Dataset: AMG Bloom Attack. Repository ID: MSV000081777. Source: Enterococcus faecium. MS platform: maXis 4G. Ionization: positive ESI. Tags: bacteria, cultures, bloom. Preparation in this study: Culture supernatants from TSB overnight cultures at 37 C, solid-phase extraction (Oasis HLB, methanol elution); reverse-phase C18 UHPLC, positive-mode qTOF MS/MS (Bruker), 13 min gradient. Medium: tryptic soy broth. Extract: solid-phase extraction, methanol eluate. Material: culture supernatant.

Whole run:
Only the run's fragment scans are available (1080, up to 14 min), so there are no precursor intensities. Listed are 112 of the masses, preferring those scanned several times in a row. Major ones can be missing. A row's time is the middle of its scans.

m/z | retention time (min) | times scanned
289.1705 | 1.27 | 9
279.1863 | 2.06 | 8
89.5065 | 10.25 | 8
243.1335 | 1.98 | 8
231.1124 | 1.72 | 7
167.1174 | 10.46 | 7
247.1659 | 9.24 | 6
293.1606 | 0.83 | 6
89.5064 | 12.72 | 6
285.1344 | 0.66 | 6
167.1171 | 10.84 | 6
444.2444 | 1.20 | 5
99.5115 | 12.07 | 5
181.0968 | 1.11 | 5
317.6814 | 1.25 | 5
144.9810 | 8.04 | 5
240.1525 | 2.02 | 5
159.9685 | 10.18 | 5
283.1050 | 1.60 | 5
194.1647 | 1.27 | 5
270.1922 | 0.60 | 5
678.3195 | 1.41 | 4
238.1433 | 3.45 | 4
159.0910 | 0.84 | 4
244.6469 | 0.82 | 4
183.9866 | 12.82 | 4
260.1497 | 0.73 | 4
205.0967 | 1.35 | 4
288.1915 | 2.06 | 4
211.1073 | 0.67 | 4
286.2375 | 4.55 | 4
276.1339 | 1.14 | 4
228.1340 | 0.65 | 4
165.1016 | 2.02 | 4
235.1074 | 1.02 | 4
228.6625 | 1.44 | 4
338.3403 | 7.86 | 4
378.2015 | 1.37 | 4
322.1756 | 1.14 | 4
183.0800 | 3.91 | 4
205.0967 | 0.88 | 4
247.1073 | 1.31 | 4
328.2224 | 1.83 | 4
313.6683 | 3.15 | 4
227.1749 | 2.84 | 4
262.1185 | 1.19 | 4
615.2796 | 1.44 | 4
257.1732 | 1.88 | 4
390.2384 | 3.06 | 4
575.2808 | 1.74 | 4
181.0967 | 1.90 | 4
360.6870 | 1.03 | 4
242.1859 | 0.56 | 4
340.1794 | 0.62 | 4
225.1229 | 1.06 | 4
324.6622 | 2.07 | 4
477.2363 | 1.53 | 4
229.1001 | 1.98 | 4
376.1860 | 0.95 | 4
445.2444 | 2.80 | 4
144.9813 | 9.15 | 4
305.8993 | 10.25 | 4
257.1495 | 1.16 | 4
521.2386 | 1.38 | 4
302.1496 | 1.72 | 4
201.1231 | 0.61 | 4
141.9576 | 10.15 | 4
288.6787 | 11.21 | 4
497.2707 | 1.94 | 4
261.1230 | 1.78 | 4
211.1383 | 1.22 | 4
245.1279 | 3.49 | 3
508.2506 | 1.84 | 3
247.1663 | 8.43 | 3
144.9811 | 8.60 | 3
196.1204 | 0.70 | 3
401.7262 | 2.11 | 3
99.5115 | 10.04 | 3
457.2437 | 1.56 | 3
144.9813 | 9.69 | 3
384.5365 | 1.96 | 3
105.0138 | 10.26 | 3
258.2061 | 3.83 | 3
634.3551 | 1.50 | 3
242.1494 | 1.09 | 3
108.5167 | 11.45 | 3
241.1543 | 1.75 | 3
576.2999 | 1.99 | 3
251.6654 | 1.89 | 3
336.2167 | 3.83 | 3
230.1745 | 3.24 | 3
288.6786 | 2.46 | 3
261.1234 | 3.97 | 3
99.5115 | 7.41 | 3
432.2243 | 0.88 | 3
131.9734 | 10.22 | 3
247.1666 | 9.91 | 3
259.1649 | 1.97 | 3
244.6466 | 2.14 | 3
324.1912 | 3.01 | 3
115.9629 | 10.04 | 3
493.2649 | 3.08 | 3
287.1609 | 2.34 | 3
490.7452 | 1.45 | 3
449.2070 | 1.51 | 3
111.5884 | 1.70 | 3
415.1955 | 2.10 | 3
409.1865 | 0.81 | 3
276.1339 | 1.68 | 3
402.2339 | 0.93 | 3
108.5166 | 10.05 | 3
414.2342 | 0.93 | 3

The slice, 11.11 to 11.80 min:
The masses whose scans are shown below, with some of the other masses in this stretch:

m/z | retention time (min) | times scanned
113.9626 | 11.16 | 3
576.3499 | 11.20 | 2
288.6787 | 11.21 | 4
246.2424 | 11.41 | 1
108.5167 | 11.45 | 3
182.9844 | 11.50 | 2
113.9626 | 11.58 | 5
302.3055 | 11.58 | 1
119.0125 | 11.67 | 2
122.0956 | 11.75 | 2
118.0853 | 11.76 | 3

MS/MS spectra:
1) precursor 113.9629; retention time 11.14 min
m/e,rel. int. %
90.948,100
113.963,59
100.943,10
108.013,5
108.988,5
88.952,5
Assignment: Likely iron adduct ion: FeC2H4NO+. A better scan would help confirm this.

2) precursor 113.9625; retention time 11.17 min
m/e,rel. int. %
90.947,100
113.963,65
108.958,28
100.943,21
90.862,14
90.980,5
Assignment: Likely iron adduct ion: FeC2H4NO+. A better scan would help confirm this.

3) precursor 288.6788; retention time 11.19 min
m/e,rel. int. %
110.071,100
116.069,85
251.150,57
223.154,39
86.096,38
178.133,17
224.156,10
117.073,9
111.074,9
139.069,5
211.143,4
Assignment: Low-mass fragments fit 86.096 C5H12N+. Commonly read as 86.096 (leucine or isoleucine immonium), though other structures fit. Formula: undetermined. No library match.

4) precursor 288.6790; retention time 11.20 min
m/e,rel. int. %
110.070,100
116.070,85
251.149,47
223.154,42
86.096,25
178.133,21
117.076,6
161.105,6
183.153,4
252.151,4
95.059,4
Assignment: Low-mass fragments fit 86.096 C5H12N+. Commonly read as 86.096 (leucine or isoleucine immonium), though other structures fit. Formula: undetermined. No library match.

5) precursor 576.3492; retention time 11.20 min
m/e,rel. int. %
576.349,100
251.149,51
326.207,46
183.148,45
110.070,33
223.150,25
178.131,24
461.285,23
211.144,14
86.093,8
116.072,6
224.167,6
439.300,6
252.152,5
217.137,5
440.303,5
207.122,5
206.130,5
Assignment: C28H46N7O6+; most likely C28H45N7O6 as [M+H]+. No structure assigned. Likely class: Polypeptides.
Candidates for C28H45N7O6 [M+H]+, with the chance of each:
- 0.13 CC(C)CC(NC(=O)C1CCCN1C(=O)C(CC(C)C)NC(=O)C(N)Cc1cnc[nH]1)C(=O)N1CCCC1C(=O)O
- 0.04 CCC(C)C(NC(=O)C1CCCN1C(=O)C(NC(=O)C(N)Cc1cnc[nH]1)C(C)CC)C(=O)N1CCCC1C(=O)O (in silico)
- 0.03 CCC(C)C(NC(=O)C(N)Cc1cnc[nH]1)C(=O)N1CCCC1C(=O)NC(CC(C)C)C(=O)N1CCCC1C(=O)O (in silico)
- 0.80 something else
Annotated peaks:
- 576.349 C28H46N7O6+ (precursor)
- 223.150 C6H19N6O3+
- 211.144 C11H19N2O2+
- 183.148 C10H19N2O+
- 116.072 C5H10NO2+
- 110.070 C5H8N3+

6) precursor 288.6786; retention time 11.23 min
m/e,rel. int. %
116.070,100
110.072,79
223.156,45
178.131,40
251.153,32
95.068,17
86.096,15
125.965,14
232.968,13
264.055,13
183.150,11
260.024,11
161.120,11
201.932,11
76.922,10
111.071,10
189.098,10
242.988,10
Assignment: Low-mass fragments fit 86.096 C5H12N+. Commonly read as 86.096 (leucine or isoleucine immonium), though other structures fit. Formula: undetermined. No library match.

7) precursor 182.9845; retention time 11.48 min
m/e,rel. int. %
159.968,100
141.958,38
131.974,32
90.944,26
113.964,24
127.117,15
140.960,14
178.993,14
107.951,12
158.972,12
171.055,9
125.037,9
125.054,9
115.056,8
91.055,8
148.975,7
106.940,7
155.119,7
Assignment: Likely inorganic or metal-containing ion.

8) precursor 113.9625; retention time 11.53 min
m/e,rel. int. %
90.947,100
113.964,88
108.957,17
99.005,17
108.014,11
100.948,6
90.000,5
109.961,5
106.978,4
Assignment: Likely inorganic or metal-containing ion.

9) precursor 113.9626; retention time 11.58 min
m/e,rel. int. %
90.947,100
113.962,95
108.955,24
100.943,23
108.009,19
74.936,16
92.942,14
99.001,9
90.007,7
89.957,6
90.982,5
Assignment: Likely iron adduct ion: FeC2H4NO+. A better scan would help confirm this.

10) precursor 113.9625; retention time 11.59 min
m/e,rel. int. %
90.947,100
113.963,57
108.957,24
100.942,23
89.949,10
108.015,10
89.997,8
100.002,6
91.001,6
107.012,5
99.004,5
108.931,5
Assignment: Likely inorganic or metal-containing ion.

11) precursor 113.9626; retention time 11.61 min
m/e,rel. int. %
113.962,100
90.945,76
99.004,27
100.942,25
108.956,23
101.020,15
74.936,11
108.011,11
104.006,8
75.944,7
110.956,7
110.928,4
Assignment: Likely inorganic or metal-containing ion.

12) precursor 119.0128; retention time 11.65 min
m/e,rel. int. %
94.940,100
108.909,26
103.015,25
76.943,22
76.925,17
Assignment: Likely inorganic or metal-containing ion. A better scan would help confirm this.

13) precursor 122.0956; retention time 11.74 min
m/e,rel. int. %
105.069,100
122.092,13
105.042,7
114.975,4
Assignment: Composition C8H12N+; not identified further. A better scan would help confirm this.
Annotated peaks:
- 105.069 C8H9+ (NH3 lost)

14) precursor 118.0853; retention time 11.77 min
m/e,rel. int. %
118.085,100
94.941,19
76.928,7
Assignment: Composition C5H12NO2+; not identified further. A better scan would help confirm this.

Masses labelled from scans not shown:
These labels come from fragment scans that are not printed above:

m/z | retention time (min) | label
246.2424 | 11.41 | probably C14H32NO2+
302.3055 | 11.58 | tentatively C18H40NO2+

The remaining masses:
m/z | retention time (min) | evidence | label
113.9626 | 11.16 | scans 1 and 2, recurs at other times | probably an iron adduct ion (perhaps background, or a peak's tail)
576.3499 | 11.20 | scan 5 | probably C28H45N7O6 [M+H]+
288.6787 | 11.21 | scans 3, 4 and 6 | unknown
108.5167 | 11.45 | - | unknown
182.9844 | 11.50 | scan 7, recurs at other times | probably an inorganic or metal-containing ion (perhaps background, or a peak's tail)
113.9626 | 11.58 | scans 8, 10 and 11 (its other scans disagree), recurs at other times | probably an inorganic or metal-containing ion (perhaps background, or a peak's tail)
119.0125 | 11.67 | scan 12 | probably an inorganic or metal-containing ion
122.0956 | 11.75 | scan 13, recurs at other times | probably C8H12N+ (perhaps background, or a peak's tail)
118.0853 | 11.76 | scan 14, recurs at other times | probably C5H12NO2+ (perhaps background, or a peak's tail)